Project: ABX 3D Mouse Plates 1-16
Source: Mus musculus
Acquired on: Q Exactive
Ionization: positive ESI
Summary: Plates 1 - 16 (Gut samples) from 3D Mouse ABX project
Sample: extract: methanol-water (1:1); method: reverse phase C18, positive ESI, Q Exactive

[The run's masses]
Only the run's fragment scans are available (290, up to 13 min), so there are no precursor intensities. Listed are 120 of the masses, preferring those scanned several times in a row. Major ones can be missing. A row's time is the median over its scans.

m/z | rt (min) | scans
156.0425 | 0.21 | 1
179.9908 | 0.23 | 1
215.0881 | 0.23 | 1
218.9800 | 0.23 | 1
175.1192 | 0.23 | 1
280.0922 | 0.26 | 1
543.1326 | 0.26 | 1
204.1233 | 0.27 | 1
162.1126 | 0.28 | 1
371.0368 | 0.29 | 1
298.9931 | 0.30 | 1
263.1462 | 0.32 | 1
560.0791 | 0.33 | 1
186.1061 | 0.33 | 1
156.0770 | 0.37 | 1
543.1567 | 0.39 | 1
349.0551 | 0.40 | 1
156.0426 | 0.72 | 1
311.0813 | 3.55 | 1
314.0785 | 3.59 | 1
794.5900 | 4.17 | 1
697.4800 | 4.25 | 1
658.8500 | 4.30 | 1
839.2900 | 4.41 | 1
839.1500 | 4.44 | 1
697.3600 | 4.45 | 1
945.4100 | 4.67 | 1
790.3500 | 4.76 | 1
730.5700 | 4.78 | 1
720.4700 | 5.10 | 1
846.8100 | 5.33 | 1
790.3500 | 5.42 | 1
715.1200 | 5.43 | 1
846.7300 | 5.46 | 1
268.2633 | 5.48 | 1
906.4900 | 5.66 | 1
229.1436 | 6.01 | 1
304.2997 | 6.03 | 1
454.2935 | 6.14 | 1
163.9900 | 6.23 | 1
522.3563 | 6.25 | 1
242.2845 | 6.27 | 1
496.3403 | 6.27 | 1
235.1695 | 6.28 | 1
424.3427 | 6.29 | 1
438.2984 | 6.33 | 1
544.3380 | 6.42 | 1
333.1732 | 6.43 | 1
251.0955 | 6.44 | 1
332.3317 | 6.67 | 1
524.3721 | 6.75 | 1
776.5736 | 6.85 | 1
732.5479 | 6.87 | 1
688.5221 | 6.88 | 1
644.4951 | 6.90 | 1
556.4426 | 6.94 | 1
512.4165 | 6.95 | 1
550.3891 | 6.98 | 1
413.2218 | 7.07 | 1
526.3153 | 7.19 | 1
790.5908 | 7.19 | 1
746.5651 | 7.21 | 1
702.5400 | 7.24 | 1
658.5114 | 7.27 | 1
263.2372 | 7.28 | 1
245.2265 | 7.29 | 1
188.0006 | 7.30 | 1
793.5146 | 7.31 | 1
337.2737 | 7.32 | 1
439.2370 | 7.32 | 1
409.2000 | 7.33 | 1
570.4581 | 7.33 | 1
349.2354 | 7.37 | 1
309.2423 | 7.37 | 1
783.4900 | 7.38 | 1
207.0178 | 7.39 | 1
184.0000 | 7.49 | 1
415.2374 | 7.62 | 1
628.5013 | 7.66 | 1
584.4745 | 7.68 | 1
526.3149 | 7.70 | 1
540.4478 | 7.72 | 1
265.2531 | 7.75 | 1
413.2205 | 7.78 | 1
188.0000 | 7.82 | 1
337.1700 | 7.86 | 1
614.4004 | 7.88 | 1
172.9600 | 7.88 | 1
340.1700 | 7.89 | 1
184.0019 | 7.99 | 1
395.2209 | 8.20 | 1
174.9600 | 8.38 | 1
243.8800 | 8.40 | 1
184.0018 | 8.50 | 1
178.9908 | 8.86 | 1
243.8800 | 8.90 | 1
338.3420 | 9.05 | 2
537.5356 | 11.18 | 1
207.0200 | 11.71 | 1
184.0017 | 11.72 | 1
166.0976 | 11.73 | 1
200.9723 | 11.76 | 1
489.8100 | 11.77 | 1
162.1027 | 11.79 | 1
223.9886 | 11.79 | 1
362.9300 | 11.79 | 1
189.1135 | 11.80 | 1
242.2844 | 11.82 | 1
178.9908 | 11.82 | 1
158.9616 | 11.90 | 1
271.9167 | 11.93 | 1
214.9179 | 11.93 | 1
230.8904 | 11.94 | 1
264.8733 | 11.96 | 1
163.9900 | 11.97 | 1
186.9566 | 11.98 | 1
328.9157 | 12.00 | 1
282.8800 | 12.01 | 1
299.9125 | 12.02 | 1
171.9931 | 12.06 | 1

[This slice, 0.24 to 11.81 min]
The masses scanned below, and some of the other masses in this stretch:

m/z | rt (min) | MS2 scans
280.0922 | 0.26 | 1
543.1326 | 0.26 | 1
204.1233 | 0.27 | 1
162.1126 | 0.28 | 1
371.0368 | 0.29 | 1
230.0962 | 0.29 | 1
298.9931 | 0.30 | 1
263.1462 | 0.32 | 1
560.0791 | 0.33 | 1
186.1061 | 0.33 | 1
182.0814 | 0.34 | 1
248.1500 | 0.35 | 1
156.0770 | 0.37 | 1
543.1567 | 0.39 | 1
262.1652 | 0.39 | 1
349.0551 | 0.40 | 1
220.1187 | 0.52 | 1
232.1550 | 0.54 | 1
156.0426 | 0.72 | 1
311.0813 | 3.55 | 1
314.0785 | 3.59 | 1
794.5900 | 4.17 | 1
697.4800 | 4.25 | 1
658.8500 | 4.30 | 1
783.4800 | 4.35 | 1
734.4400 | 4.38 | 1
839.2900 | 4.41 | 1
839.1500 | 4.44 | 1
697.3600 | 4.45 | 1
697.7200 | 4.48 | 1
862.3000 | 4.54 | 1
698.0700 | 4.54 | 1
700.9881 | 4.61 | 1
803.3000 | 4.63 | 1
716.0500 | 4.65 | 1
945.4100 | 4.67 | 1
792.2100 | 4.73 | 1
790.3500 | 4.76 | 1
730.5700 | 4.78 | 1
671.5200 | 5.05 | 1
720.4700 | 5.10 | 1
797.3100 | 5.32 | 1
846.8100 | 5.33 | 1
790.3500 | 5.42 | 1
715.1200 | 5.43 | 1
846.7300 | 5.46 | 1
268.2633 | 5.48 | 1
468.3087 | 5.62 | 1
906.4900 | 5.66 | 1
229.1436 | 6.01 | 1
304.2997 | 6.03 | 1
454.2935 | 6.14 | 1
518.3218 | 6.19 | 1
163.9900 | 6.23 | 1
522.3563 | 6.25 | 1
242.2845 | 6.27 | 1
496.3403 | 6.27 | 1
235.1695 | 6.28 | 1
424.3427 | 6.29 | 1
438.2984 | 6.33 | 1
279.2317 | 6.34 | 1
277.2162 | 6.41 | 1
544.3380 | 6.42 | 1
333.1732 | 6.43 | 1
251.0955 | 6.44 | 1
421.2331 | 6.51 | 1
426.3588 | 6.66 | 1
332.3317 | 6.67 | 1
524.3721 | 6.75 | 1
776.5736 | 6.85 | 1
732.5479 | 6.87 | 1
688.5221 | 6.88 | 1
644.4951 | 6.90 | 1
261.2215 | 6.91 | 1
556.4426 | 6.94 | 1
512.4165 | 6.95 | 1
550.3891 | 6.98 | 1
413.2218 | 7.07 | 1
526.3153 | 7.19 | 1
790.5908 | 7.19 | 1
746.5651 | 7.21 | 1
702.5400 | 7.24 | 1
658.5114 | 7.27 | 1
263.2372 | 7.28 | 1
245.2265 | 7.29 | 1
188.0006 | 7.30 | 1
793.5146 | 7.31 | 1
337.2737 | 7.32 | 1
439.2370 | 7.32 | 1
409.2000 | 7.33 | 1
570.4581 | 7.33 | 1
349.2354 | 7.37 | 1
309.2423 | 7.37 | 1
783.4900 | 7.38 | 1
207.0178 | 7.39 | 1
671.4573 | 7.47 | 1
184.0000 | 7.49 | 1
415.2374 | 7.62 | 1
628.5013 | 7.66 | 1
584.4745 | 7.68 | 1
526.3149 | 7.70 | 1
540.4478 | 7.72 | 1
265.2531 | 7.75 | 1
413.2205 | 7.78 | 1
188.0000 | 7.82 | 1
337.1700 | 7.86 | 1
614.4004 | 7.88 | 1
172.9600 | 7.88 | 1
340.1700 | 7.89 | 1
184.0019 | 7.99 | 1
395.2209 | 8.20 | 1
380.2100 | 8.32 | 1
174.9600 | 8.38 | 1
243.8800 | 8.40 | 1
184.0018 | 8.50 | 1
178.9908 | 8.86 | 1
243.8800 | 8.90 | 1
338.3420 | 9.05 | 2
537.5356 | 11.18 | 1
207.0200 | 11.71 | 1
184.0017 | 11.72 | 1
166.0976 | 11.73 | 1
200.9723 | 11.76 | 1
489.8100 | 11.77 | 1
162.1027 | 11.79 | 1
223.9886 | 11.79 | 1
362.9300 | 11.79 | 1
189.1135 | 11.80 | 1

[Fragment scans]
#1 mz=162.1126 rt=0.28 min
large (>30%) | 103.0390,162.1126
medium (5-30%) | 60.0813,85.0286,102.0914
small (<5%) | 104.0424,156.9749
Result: Ion formula C7H16NO3+; adduct and structure open.
Peak assignments:
  60.0813 C3H10N+
  85.0286 C4H5O2+
  102.0914 C5H12NO+ loss of C2H4O2
  103.0390 C4H7O3+ loss of C3H9N
  162.1126 C7H16NO3+ precursor

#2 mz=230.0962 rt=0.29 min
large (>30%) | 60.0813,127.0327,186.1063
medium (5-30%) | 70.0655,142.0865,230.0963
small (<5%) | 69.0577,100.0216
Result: C9H15N3O2S, seen as [M+H]+. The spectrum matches Ergothioneine, [O-]C(=O)C(Cc1c[nH]c(=S)[nH]1)[N+](C)(C)C (MSI level 2). No standard was run, so an isomer is possible. Class: Carboxylic acids and derivatives.
Peak assignments:
  60.0813 C3H10N+ protonated trimethylamine
  100.0216 C4H6NS+
  127.0327 C5H7N2S+
  186.1063 C8H16N3S+ loss of CO2
  230.0963 C9H16N3O2S+ precursor

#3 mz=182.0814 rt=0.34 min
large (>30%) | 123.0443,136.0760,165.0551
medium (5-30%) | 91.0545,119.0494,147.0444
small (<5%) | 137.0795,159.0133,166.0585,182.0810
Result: Tyrosine, C9H11NO3, [M+H]+, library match (level 2). SMILES NC(Cc1ccc(O)cc1)C(=O)O. (Carboxylic acids and derivatives).
Peak assignments:
  91.0545 C7H7+ loss of C2H5NO3
  119.0494 C8H7O+ loss of CH5NO2
  123.0443 C7H7O2+ loss of C2H5NO
  136.0760 C8H10NO+ loss of CH2O2
  147.0444 C9H7O2+ loss of H2O + NH3
  165.0551 C9H9O3+ loss of NH3
  182.0810 C9H12NO3+ precursor

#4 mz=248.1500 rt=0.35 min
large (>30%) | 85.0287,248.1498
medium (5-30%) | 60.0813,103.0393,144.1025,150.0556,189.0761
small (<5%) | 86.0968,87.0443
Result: C11H21NO5, seen as [M+H]+: CAR 4:0;O. The places of the oxygens and of any double bond are not determined. Class: acylcarnitine.
Peak assignments:
  60.0813 C3H10N+
  85.0287 C4H5O2+
  103.0393 C4H7O3+
  144.1025 C7H14NO2+
  189.0761 C8H13O5+ loss of C3H9N
  248.1498 C11H22NO5+ precursor

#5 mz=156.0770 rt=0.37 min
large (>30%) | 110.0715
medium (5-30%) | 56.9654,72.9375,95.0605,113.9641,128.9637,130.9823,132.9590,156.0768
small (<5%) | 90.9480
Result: [M+H]+ of C6H9N3O2, probably histidine, NC(Cc1c[nH]cn1)C(=O)O. Likely class: Carboxylic acids and derivatives.
Candidates for C6H9N3O2 [M+H]+, with the chance of each:
  histidine, NC(Cc1c[nH]cn1)C(=O)O, p=0.89
  other, p=0.11
Peak assignments:
  95.0605 C5H7N2+ loss of CH3NO2
  110.0715 C5H8N3+ histidine immonium
  156.0768 C6H10N3O2+ precursor

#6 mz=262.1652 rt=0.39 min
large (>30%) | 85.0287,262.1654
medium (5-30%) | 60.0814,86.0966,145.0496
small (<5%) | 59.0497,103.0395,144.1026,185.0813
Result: Level 3: CAR 5:0;O | C12H23NO5 | [M+H]+. The places of the oxygens and of any double bond are not determined.
Peak assignments:
  59.0497 C3H7O+
  60.0814 C3H10N+
  85.0287 C4H5O2+
  86.0966 C5H12N+
  145.0496 C6H9O4+
  262.1654 C12H24NO5+ precursor

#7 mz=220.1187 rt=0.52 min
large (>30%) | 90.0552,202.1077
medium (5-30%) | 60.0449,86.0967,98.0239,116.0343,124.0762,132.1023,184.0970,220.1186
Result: pantothenic acid, C9H17NO5, [M+H]+, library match (level 2). SMILES CC(C)(CO)C(O)C(=O)NCCC(=O)O. (Organic oxygen compounds > Organooxygen compounds).
Peak assignments:
  86.0967 C5H12N+
  90.0552 C3H8NO2+
  98.0239 C4H4NO2+
  116.0343 C4H6NO3+ (*C(=O)NCCC(=O)O)
  124.0762 C7H10NO+
  184.0970 C9H14NO3+ loss of 2 H2O
  202.1077 C9H16NO4+ loss of H2O
  220.1186 C9H18NO5+ precursor

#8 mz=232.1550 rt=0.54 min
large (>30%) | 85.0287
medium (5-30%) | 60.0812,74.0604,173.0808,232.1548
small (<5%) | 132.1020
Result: Level 3: CAR 4:0 | C11H21NO4 | [M+H]+.
Peak assignments:
  60.0812 C3H10N+
  74.0604 C3H8NO+
  85.0287 C4H5O2+
  173.0808 C8H13O4+ loss of C3H9N
  232.1548 C11H22NO4+ precursor

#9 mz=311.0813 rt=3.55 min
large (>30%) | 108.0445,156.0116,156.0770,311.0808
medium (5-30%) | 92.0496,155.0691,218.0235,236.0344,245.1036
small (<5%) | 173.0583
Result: C12H14N4O4S, seen as [M+H]+. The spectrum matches Sulfadimethoxine, COc1cc(NS(=O)(=O)c2ccc(N)cc2)nc(OC)n1 (MSI level 2). Alternative with the same formula: Sulfadoxine (COc1ncnc(NS(=O)(=O)c2ccc(N)cc2)c1OC). (Benzenoids / Benzene and substituted derivatives).
Peak assignments:
  92.0496 C6H6N+
  108.0445 C6H6NO+
  156.0116 C6H6NO2S+
  156.0770 C6H10N3O2+
  218.0235 C6H8N3O4S+ loss of C6H7N
  245.1036 C12H13N4O2+ loss of H2O2S
  311.0808 C12H15N4O4S+ precursor

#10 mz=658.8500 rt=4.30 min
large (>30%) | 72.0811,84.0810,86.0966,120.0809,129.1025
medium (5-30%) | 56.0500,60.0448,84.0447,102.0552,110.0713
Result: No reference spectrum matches. No formula scored well. By mass alone: 129.1025 C6H13N2O+, 120.0809 C8H10N+, 110.0713 C5H8N3+, 102.0552 C4H8NO2+, 86.0966 C5H12N+, 84.0810 C5H10N+, 84.0447 C4H6NO+, 72.0811 C4H10N+, 60.0448 C2H6NO+, 56.0500 C3H6N+. Possible markers: 120.0809 (phenylalanine immonium), 86.0966 (leucine or isoleucine immonium), 84.0810 (lysine or pipecolate immonium).

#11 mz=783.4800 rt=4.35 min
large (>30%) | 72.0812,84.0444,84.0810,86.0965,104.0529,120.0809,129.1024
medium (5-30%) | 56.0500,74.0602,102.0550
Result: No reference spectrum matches. No formula scored well. By mass alone: 129.1024 C6H13N2O+, 120.0809 C8H10N+, 102.0550 C4H8NO2+, 86.0965 C5H12N+, 84.0810 C5H10N+, 84.0444 C4H6NO+, 74.0602 C3H8NO+, 72.0812 C4H10N+, 56.0500 C3H6N+. Possible markers: 120.0809 (phenylalanine immonium), 86.0965 (leucine or isoleucine immonium), 84.0810 (lysine or pipecolate immonium).

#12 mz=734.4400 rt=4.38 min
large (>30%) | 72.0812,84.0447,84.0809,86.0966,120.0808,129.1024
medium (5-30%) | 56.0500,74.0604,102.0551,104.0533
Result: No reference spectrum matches. No formula scored well. By mass alone: 129.1024 C6H13N2O+, 120.0808 C8H10N+, 102.0551 C4H8NO2+, 86.0966 C5H12N+, 84.0809 C5H10N+, 84.0447 C4H6NO+, 74.0604 C3H8NO+, 72.0812 C4H10N+, 56.0500 C3H6N+. Possible markers: 120.0808 (phenylalanine immonium), 86.0966 (leucine or isoleucine immonium), 84.0809 (lysine or pipecolate immonium).

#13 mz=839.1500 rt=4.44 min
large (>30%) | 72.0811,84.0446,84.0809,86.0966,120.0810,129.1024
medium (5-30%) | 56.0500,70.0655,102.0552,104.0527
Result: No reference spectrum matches. No formula scored well. By mass alone: 129.1024 C6H13N2O+, 120.0810 C8H10N+, 102.0552 C4H8NO2+, 86.0966 C5H12N+, 84.0809 C5H10N+, 84.0446 C4H6NO+, 72.0811 C4H10N+, 70.0655 C4H8N+, 56.0500 C3H6N+. Possible markers: 120.0810 (phenylalanine immonium), 86.0966 (leucine or isoleucine immonium), 84.0809 (lysine or pipecolate immonium).

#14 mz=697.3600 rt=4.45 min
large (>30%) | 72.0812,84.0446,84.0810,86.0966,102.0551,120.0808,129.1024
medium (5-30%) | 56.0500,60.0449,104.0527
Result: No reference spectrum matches. No formula scored well. By mass alone: 129.1024 C6H13N2O+, 120.0808 C8H10N+, 102.0551 C4H8NO2+, 86.0966 C5H12N+, 84.0810 C5H10N+, 84.0446 C4H6NO+, 72.0812 C4H10N+, 60.0449 C2H6NO+, 56.0500 C3H6N+. Possible markers: 120.0808 (phenylalanine immonium), 86.0966 (leucine or isoleucine immonium), 84.0810 (lysine or pipecolate immonium).

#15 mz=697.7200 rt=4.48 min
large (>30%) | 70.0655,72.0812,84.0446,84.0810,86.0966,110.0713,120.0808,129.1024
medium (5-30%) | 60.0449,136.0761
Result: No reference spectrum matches. Formula candidates: C44H93N2O3+ 0.26. By mass alone: 136.0761 C8H10NO+, 129.1024 C6H13N2O+, 120.0808 C8H10N+, 110.0713 C5H8N3+, 86.0966 C5H12N+, 84.0810 C5H10N+, 84.0446 C4H6NO+, 72.0812 C4H10N+, 70.0655 C4H8N+, 60.0449 C2H6NO+. Possible markers: 136.0761 (tyrosine immonium), 120.0808 (phenylalanine immonium), 110.0713 (histidine immonium).

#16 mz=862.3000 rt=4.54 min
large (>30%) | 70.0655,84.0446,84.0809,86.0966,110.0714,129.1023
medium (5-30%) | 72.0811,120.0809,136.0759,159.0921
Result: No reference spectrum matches. No formula scored well. By mass alone: 159.0921 C10H11N2+, 136.0759 C8H10NO+, 129.1023 C6H13N2O+, 120.0809 C8H10N+, 110.0714 C5H8N3+, 86.0966 C5H12N+, 84.0809 C5H10N+, 84.0446 C4H6NO+, 72.0811 C4H10N+, 70.0655 C4H8N+. Possible markers: 159.0921 (tryptophan immonium), 136.0759 (tyrosine immonium), 120.0809 (phenylalanine immonium).

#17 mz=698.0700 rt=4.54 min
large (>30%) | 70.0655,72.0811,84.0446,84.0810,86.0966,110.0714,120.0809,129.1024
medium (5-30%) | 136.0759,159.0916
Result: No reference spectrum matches. No formula scored well. By mass alone: 159.0916 C10H11N2+, 136.0759 C8H10NO+, 129.1024 C6H13N2O+, 120.0809 C8H10N+, 110.0714 C5H8N3+, 86.0966 C5H12N+, 84.0810 C5H10N+, 84.0446 C4H6NO+, 72.0811 C4H10N+, 70.0655 C4H8N+. Possible markers: 136.0759 (tyrosine immonium), 120.0809 (phenylalanine immonium), 110.0714 (histidine immonium).

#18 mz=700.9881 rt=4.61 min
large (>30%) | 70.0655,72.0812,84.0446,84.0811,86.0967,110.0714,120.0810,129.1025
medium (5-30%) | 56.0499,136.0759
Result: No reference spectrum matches. No formula scored well. By mass alone: 136.0759 C8H10NO+, 129.1025 C6H13N2O+, 120.0810 C8H10N+, 110.0714 C5H8N3+, 86.0967 C5H12N+, 84.0811 C5H10N+, 84.0446 C4H6NO+, 72.0812 C4H10N+, 70.0655 C4H8N+, 56.0499 C3H6N+. Possible markers: 136.0759 (tyrosine immonium), 120.0810 (phenylalanine immonium), 110.0714 (histidine immonium).

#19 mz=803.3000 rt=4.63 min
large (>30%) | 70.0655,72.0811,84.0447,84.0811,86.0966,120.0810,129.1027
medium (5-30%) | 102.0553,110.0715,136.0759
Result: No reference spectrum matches. No formula scored well. By mass alone: 136.0759 C8H10NO+, 129.1027 C6H13N2O+, 120.0810 C8H10N+, 110.0715 C5H8N3+, 102.0553 C4H8NO2+, 86.0966 C5H12N+, 84.0811 C5H10N+, 84.0447 C4H6NO+, 72.0811 C4H10N+, 70.0655 C4H8N+. Possible markers: 136.0759 (tyrosine immonium), 120.0810 (phenylalanine immonium), 110.0715 (histidine immonium).

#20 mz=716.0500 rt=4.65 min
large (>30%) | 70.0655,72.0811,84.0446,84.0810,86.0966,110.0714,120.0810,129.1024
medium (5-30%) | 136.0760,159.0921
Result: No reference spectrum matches. No formula scored well. By mass alone: 159.0921 C10H11N2+, 136.0760 C8H10NO+, 129.1024 C6H13N2O+, 120.0810 C8H10N+, 110.0714 C5H8N3+, 86.0966 C5H12N+, 84.0810 C5H10N+, 84.0446 C4H6NO+, 72.0811 C4H10N+, 70.0655 C4H8N+. Possible markers: 136.0760 (tyrosine immonium), 120.0810 (phenylalanine immonium), 110.0714 (histidine immonium).

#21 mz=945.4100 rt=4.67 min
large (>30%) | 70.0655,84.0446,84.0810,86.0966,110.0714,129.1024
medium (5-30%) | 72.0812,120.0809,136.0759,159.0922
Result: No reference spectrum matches. No formula scored well. By mass alone: 159.0922 C10H11N2+, 136.0759 C8H10NO+, 129.1024 C6H13N2O+, 120.0809 C8H10N+, 110.0714 C5H8N3+, 86.0966 C5H12N+, 84.0810 C5H10N+, 84.0446 C4H6NO+, 72.0812 C4H10N+, 70.0655 C4H8N+. Possible markers: 159.0922 (tryptophan immonium), 136.0759 (tyrosine immonium), 120.0809 (phenylalanine immonium).

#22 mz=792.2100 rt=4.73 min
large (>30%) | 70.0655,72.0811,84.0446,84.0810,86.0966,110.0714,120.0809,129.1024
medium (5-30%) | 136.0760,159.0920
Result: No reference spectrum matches. No formula scored well. By mass alone: 159.0920 C10H11N2+, 136.0760 C8H10NO+, 129.1024 C6H13N2O+, 120.0809 C8H10N+, 110.0714 C5H8N3+, 86.0966 C5H12N+, 84.0810 C5H10N+, 84.0446 C4H6NO+, 72.0811 C4H10N+, 70.0655 C4H8N+. Possible markers: 159.0920 (tryptophan immonium), 136.0760 (tyrosine immonium), 120.0809 (phenylalanine immonium).

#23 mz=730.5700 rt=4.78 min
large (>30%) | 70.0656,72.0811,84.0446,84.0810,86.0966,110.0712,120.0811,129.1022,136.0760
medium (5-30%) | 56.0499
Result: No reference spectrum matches. Formula candidates: C38H76N5O8+ 0.08. By mass alone: 136.0760 C8H10NO+, 129.1022 C6H13N2O+, 120.0811 C8H10N+, 110.0712 C5H8N3+, 86.0966 C5H12N+, 84.0810 C5H10N+, 84.0446 C4H6NO+, 72.0811 C4H10N+, 70.0656 C4H8N+, 56.0499 C3H6N+. Possible markers: 136.0760 (tyrosine immonium), 120.0811 (phenylalanine immonium), 110.0712 (histidine immonium).

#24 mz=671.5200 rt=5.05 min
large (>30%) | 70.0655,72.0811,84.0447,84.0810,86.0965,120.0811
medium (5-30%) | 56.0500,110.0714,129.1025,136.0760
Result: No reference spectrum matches. No formula scored well. By mass alone: 136.0760 C8H10NO+, 129.1025 C6H13N2O+, 120.0811 C8H10N+, 110.0714 C5H8N3+, 86.0965 C5H12N+, 84.0810 C5H10N+, 84.0447 C4H6NO+, 72.0811 C4H10N+, 70.0655 C4H8N+, 56.0500 C3H6N+. Possible markers: 136.0760 (tyrosine immonium), 120.0811 (phenylalanine immonium), 110.0714 (histidine immonium).

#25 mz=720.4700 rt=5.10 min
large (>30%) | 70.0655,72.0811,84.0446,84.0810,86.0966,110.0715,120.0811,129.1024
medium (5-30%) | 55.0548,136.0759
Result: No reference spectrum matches. No formula scored well. By mass alone: 136.0759 C8H10NO+, 129.1024 C6H13N2O+, 120.0811 C8H10N+, 110.0715 C5H8N3+, 86.0966 C5H12N+, 84.0810 C5H10N+, 84.0446 C4H6NO+, 72.0811 C4H10N+, 70.0655 C4H8N+. Possible markers: 136.0759 (tyrosine immonium), 120.0811 (phenylalanine immonium), 110.0715 (histidine immonium).

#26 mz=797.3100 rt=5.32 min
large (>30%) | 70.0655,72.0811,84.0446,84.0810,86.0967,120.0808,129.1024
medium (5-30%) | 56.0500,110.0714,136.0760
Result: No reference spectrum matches. No formula scored well. By mass alone: 136.0760 C8H10NO+, 129.1024 C6H13N2O+, 120.0808 C8H10N+, 110.0714 C5H8N3+, 86.0967 C5H12N+, 84.0810 C5H10N+, 84.0446 C4H6NO+, 72.0811 C4H10N+, 70.0655 C4H8N+, 56.0500 C3H6N+. Possible markers: 136.0760 (tyrosine immonium), 120.0808 (phenylalanine immonium), 110.0714 (histidine immonium).

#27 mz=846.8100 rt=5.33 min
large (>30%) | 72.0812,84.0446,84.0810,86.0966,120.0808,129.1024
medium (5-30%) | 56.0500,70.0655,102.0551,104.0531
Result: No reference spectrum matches. No formula scored well. By mass alone: 129.1024 C6H13N2O+, 120.0808 C8H10N+, 102.0551 C4H8NO2+, 86.0966 C5H12N+, 84.0810 C5H10N+, 84.0446 C4H6NO+, 72.0812 C4H10N+, 70.0655 C4H8N+, 56.0500 C3H6N+. Possible markers: 120.0808 (phenylalanine immonium), 86.0966 (leucine or isoleucine immonium), 84.0810 (lysine or pipecolate immonium).

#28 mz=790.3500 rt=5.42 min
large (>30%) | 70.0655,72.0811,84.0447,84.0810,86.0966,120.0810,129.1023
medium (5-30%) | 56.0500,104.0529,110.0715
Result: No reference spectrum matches. No formula scored well. By mass alone: 129.1023 C6H13N2O+, 120.0810 C8H10N+, 110.0715 C5H8N3+, 86.0966 C5H12N+, 84.0810 C5H10N+, 84.0447 C4H6NO+, 72.0811 C4H10N+, 70.0655 C4H8N+, 56.0500 C3H6N+. Possible markers: 120.0810 (phenylalanine immonium), 110.0715 (histidine immonium), 86.0966 (leucine or isoleucine immonium).

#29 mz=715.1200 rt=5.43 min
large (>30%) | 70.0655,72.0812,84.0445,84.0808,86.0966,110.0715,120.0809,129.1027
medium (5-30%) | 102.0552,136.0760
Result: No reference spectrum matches. No formula scored well. By mass alone: 136.0760 C8H10NO+, 129.1027 C6H13N2O+, 120.0809 C8H10N+, 110.0715 C5H8N3+, 102.0552 C4H8NO2+, 86.0966 C5H12N+, 84.0808 C5H10N+, 84.0445 C4H6NO+, 72.0812 C4H10N+, 70.0655 C4H8N+. Possible markers: 136.0760 (tyrosine immonium), 120.0809 (phenylalanine immonium), 110.0715 (histidine immonium).

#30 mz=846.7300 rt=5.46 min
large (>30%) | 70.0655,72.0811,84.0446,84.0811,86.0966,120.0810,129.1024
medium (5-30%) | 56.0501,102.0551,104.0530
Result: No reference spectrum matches. No formula scored well. By mass alone: 129.1024 C6H13N2O+, 120.0810 C8H10N+, 102.0551 C4H8NO2+, 86.0966 C5H12N+, 84.0811 C5H10N+, 84.0446 C4H6NO+, 72.0811 C4H10N+, 70.0655 C4H8N+. Possible markers: 120.0810 (phenylalanine immonium), 86.0966 (leucine or isoleucine immonium), 84.0811 (lysine or pipecolate immonium).

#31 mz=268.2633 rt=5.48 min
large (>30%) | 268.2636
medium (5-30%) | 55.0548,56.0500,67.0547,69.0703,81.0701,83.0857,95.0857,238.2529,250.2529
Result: Ion formula C17H34NO+; adduct and structure open.
Peak assignments:
  55.0548 C4H7+
  56.0500 C3H6N+
  67.0547 C5H7+
  69.0703 C5H9+
  81.0701 C6H9+
  83.0857 C6H11+
  95.0857 C7H11+
  238.2529 C16H32N+ loss of CH2O
  250.2529 C17H32N+ loss of H2O
  268.2636 C17H34NO+ precursor

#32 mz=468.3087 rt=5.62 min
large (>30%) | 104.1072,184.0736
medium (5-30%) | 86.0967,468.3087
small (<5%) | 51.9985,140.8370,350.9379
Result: Lipid: LPC 14:0 (C22H46NO7P, [M+H]+). The spectrum gives chain length, not branching or attachment site.
Peak assignments:
  86.0967 C5H12N+
  104.1072 C5H14NO+
  184.0736 C5H15NO4P+
  468.3087 C22H47NO7P+ precursor

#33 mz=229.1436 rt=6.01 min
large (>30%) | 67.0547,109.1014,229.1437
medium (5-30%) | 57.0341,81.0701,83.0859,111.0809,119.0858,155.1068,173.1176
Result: Ion C12H21O4+, likely [M+H]+ of C12H20O4; structure open.
Peak assignments:
  57.0341 C3H5O+
  67.0547 C5H7+
  81.0701 C6H9+
  83.0859 C6H11+
  109.1014 C8H13+
  111.0809 C7H11O+
  119.0858 C9H11+
  155.1068 C9H15O2+ loss of C3H6O2
  173.1176 C9H17O3+ loss of C3H4O
  229.1437 C12H21O4+ precursor

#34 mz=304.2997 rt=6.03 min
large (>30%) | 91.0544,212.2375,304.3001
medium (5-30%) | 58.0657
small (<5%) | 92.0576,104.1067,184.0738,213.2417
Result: [M]+ of C21H38N: Benzododecinium, CCCCCCCCCCCC[N+](C)(C)Cc1ccccc1, or an isomer much like it. Likely class: Benzene and substituted derivatives.
Peak assignments:
  58.0657 C3H8N+
  91.0544 C7H7+
  212.2375 C14H30N+ loss of C7H8
  304.3001 C21H38N+ precursor

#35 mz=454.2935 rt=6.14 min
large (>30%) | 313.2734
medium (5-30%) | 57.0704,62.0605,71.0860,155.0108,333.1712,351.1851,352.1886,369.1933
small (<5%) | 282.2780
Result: Level 3: LPE 16:0 | C21H44NO7P | [M+H]+.
Peak assignments:
  57.0704 C4H9+
  62.0605 C2H8NO+
  71.0860 C5H11+
  155.0108 C3H8O5P+
  313.2734 C19H37O3+
  352.1886 C15H31NO6P+

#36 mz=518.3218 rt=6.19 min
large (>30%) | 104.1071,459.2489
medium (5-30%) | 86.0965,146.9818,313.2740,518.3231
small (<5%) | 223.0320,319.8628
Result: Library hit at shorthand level: LPC 16:0 | C24H50NO7P | [M+Na]+. The spectrum gives chain length, not branching or attachment site. Class: lysophosphatidylcholine.
Peak assignments:
  86.0965 C5H12N+
  104.1071 C5H14NO+
  146.9818 C2H5NaO4P+
  313.2740 C19H37O3+
  459.2489 C21H41NaO7P+ loss of C3H9N
  518.3231 C24H50NNaO7P+ precursor

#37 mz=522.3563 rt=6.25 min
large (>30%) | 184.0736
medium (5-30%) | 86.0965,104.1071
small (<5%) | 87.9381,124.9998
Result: LPC 18:1, C26H52NO7P, [M+H]+; lysophosphatidylcholine by its class-specific fragments. The chain is known only by its carbons and double bonds.
Peak assignments:
  86.0965 C5H12N+
  104.1071 C5H14NO+
  184.0736 C5H15NO4P+

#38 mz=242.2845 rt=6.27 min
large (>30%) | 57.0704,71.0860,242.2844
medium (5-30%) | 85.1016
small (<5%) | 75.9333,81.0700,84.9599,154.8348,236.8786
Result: Ion formula C16H36N+; adduct and structure open. Likely class: Organonitrogen compounds.
Peak assignments:
  57.0704 C4H9+
  71.0860 C5H11+
  85.1016 C6H13+
  242.2844 C16H36N+ precursor

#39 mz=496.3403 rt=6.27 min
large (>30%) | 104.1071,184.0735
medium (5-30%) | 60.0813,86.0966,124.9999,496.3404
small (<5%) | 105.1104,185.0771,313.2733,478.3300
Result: Appears at about the same time as scan 36, and together they fit one molecule, C24H50NO7P, as [M+Na]+ there and [M+H]+ here. Fragments are those of a lysophosphatidylcholine. Mass fits LPC 16:0, C24H50NO7P, as [M+H]+. Branching and the place of the chain on the backbone are not determined.
Peak assignments:
  60.0813 C3H10N+
  86.0966 C5H12N+
  104.1071 C5H14NO+
  124.9999 C2H6O4P+
  184.0735 C5H15NO4P+
  478.3300 C24H49NO6P+ loss of H2O
  496.3404 C24H51NO7P+ precursor

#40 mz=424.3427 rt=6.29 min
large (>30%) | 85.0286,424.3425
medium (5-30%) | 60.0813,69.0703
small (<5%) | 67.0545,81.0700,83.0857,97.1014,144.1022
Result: Ion formula C25H46NO4+; adduct and structure open. Likely class: Fatty Acyls.
Peak assignments:
  60.0813 C3H10N+
  69.0703 C5H9+
  81.0700 C6H9+
  83.0857 C6H11+
  85.0286 C4H5O2+
  424.3425 C25H46NO4+ precursor

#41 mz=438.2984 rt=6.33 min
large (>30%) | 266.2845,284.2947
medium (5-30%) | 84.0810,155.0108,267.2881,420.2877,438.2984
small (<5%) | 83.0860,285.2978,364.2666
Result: [M+H]+ of C21H44NO6P. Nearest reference: LPE O-16:1; the fit is partial. Double-bond position and branching are not determined. Belongs to ether lysophosphatidylethanolamine.
Peak assignments:
  83.0860 C6H11+
  84.0810 C5H10N+
  155.0108 C3H8O5P+
  266.2845 C18H36N+
  284.2947 C18H38NO+
  420.2877 C21H43NO5P+ loss of H2O
  438.2984 C21H45NO6P+ precursor

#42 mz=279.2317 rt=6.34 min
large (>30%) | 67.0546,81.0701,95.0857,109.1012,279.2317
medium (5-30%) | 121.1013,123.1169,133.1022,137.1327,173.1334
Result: Ion formula C18H31O2+; adduct and structure open. Likely class: Fatty Acyls.
Peak assignments:
  67.0546 C5H7+
  81.0701 C6H9+
  95.0857 C7H11+
  109.1012 C8H13+
  121.1013 C9H13+
  123.1169 C9H15+
  133.1022 C10H13+
  137.1327 C10H17+
  279.2317 C18H31O2+ precursor

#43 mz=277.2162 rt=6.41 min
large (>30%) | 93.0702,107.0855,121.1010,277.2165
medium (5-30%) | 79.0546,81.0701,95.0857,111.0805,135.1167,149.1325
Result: Ion formula C18H29O2+; adduct and structure open. Likely class: Fatty Acyls.
Peak assignments:
  79.0546 C6H7+
  81.0701 C6H9+
  93.0702 C7H9+
  95.0857 C7H11+
  107.0855 C8H11+
  111.0805 C7H11O+
  121.1010 C9H13+
  135.1167 C10H15+
  149.1325 C11H17+
  277.2165 C18H29O2+ precursor

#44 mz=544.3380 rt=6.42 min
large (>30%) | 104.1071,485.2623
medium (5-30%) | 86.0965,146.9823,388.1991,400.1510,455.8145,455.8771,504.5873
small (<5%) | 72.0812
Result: Ion C26H52NNaO7P+, likely [M+Na]+ of C26H52NO7P; structure open. Likely class: Glycerophospholipids.
Peak assignments:
  72.0812 C4H10N+
  86.0965 C5H12N+
  104.1071 C5H14NO+
  146.9823 C2H5NaO4P+

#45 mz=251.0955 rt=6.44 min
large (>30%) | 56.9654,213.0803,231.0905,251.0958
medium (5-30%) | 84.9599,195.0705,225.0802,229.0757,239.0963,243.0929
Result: Likely calcium adduct ion: CaC12H19O3+.

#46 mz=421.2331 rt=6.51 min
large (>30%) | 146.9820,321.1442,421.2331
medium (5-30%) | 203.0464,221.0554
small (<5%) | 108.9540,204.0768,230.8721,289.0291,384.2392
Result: Ion C18H39NaO7P+, likely [M+Na]+ of C18H39O7P; structure open. Likely class: Organic phosphoric acids and derivatives.
Candidates for C18H39O7P [M+Na]+, with the chance of each:
  Tri(butoxyethyl)phosphate, CCCCOCCOP(=O)(OCCOCCCC)OCCOCCCC, p=0.17
  other, p=0.83
Peak assignments:
  146.9820 C2H5NaO4P+
  221.0554 C6H15NaO5P+
  321.1442 C12H27NaO6P+
  421.2331 C18H39NaO7P+ precursor

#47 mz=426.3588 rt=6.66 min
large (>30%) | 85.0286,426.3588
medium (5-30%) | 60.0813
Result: Fragments are those of a acylcarnitine. Mass fits CAR 18:1, C25H47NO4, as [M+H]+.
Peak assignments:
  60.0813 C3H10N+
  85.0286 C4H5O2+
  426.3588 C25H48NO4+ precursor

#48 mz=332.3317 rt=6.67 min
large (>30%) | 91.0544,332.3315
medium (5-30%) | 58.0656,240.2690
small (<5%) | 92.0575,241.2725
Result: Ion formula C23H42N+; adduct and structure open. Likely class: Benzene and substituted derivatives.
Peak assignments:
  58.0656 C3H8N+
  91.0544 C7H7+
  240.2690 C16H34N+ loss of C7H8
  332.3315 C23H42N+ precursor

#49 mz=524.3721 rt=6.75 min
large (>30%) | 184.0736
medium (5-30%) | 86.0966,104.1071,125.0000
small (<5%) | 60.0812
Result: Lipid: LPC 18:0 (C26H54NO7P, [M+H]+). Branching and the place of the chain on the backbone are not determined.
Peak assignments:
  86.0966 C5H12N+
  104.1071 C5H14NO+
  125.0000 C2H6O4P+
  184.0736 C5H15NO4P+

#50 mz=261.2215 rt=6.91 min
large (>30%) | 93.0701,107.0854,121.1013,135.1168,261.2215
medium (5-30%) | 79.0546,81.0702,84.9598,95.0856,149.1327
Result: Ion formula C18H29O+; adduct and structure open.
Peak assignments:
  79.0546 C6H7+
  81.0702 C6H9+
  93.0701 C7H9+
  95.0856 C7H11+
  107.0854 C8H11+
  121.1013 C9H13+
  135.1168 C10H15+
  149.1327 C11H17+
  261.2215 C18H29O+ precursor

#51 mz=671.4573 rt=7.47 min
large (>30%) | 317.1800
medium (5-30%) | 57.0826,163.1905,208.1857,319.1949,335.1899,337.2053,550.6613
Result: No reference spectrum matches. Formula candidates: C37H69O6P2+ 0.44.

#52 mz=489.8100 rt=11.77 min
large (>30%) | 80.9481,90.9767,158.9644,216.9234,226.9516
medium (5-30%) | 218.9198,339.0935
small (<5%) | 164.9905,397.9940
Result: Likely inorganic or metal-containing ion.

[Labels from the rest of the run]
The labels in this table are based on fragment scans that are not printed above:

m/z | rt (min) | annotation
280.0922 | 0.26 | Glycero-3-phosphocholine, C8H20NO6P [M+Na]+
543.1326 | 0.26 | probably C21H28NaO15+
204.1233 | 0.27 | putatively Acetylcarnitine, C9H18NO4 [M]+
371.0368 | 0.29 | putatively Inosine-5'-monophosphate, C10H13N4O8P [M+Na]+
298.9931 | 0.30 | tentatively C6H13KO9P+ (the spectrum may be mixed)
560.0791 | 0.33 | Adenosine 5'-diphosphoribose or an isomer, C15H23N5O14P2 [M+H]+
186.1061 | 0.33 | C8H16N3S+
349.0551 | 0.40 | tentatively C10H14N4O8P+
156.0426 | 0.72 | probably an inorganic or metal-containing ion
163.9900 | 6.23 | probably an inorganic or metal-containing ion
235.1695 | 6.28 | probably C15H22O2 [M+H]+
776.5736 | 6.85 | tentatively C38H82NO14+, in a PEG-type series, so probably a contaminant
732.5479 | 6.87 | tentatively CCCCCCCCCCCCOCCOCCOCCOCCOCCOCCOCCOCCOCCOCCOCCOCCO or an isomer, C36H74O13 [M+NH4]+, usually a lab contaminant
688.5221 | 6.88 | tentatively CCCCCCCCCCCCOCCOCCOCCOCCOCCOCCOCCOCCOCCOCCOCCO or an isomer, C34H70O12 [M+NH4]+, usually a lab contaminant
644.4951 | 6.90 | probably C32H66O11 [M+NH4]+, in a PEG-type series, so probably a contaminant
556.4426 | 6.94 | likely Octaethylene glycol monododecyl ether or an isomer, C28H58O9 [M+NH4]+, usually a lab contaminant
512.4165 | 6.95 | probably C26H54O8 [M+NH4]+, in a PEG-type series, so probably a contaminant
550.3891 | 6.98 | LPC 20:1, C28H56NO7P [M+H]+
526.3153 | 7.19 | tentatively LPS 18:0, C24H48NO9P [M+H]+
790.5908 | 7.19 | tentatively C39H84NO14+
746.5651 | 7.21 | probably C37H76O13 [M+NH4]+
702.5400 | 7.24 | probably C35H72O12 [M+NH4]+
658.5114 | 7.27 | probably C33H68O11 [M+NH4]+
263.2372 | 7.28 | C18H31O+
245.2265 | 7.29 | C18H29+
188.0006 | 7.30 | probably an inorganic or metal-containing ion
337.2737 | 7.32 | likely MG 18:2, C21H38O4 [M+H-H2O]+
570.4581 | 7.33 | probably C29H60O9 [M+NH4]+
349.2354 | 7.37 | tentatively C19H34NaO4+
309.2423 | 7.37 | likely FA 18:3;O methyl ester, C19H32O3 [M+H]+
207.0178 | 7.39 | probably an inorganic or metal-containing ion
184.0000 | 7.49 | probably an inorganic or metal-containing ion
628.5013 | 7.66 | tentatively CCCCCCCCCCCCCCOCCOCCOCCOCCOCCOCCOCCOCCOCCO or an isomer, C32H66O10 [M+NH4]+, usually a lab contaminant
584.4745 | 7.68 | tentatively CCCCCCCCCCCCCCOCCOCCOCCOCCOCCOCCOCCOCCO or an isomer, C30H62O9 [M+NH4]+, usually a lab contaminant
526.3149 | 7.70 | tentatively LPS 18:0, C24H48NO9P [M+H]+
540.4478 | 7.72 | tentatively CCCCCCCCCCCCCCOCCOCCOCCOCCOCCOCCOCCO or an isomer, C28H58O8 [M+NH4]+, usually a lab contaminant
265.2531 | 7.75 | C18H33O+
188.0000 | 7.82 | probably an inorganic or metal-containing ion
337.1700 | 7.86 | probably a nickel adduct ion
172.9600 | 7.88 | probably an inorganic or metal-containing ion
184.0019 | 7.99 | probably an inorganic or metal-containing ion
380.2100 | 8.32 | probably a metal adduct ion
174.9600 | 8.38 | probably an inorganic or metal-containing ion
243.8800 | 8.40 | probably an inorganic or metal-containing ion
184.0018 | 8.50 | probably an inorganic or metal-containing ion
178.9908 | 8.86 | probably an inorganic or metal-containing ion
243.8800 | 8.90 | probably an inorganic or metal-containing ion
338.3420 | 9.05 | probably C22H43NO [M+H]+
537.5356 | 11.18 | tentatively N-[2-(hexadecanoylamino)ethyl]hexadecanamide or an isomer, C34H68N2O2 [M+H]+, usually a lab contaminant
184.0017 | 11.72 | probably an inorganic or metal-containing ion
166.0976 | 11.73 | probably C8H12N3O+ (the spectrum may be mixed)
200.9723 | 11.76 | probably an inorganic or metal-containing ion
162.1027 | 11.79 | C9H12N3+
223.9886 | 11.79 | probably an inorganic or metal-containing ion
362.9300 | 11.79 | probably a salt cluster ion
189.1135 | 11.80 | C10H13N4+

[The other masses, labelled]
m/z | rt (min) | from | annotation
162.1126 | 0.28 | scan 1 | C7H16NO3+
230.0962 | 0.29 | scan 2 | putatively Ergothioneine, C9H15N3O2S [M+H]+
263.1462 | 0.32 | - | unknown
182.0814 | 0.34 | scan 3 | putatively Tyrosine, C9H11NO3 [M+H]+
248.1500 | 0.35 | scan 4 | putatively CAR 4:0;O, C11H21NO5 [M+H]+
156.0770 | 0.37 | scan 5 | likely histidine, C6H9N3O2 [M+H]+
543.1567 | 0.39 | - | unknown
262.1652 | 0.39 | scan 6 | CAR 5:0;O, C12H23NO5 [M+H]+
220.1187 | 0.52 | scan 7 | putatively pantothenic acid, C9H17NO5 [M+H]+
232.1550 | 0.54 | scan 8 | CAR 4:0, C11H21NO4 [M+H]+
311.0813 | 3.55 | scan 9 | putatively Sulfadimethoxine or an isomer, C12H14N4O4S [M+H]+, often an added standard
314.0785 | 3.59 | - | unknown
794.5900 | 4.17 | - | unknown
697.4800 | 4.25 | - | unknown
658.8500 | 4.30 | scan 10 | unknown
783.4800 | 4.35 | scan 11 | unknown
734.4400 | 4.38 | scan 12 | unknown
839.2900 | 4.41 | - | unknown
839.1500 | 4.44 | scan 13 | unknown
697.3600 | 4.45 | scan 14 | unknown
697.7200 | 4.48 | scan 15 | unknown
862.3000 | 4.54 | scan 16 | unknown
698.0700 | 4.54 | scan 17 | unknown
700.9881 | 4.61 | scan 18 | unknown
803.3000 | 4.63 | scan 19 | unknown
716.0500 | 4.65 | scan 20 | unknown
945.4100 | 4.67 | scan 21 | unknown
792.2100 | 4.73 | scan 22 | unknown
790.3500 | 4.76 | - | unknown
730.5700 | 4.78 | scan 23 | unknown
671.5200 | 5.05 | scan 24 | unknown
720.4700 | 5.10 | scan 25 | unknown
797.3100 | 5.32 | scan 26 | unknown
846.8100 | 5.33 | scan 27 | unknown
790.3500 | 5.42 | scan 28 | unknown
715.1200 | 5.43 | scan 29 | unknown
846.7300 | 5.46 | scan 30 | unknown
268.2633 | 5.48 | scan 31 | C17H34NO+
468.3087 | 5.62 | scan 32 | LPC 14:0, C22H46NO7P [M+H]+
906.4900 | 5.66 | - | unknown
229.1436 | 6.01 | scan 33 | probably C12H20O4 [M+H]+
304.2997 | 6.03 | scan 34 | Benzododecinium or an isomer, C21H38N [M]+, usually a lab contaminant
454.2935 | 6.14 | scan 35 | LPE 16:0, C21H44NO7P [M+H]+
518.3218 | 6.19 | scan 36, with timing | probably [M+Na]+ of the molecule that gives 496.3403 (LPC 16:0)
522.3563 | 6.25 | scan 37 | LPC 18:1, C26H52NO7P [M+H]+
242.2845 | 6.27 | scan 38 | C16H36N+
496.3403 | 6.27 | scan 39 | LPC 16:0, C24H50NO7P [M+H]+
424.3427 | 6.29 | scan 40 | C25H46NO4+
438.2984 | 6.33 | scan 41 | tentatively LPE O-16:1 or an isomer, C21H44NO6P [M+H]+
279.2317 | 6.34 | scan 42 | C18H31O2+
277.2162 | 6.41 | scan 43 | C18H29O2+
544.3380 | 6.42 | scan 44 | probably C26H52NO7P [M+Na]+
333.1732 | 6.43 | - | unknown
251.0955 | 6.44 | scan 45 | probably a calcium adduct ion
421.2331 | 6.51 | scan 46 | probably C18H39O7P [M+Na]+
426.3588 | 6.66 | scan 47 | CAR 18:1, C25H47NO4 [M+H]+
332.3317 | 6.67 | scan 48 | C23H42N+
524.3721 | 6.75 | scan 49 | LPC 18:0, C26H54NO7P [M+H]+
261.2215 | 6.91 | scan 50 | C18H29O+
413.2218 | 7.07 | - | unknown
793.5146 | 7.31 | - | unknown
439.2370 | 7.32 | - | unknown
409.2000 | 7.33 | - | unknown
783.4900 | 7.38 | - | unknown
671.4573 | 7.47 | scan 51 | unknown
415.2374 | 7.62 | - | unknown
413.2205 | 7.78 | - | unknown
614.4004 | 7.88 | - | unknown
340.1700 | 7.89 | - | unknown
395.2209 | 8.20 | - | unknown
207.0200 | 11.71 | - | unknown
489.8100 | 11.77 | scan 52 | probably an inorganic or metal-containing ion

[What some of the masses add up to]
- At 6.27 min, 2 masses probably come from one molecule, LPC 16:0 (C24H50NO7P): 496.3403 [M+H]+ and 518.3218 [M+Na]+.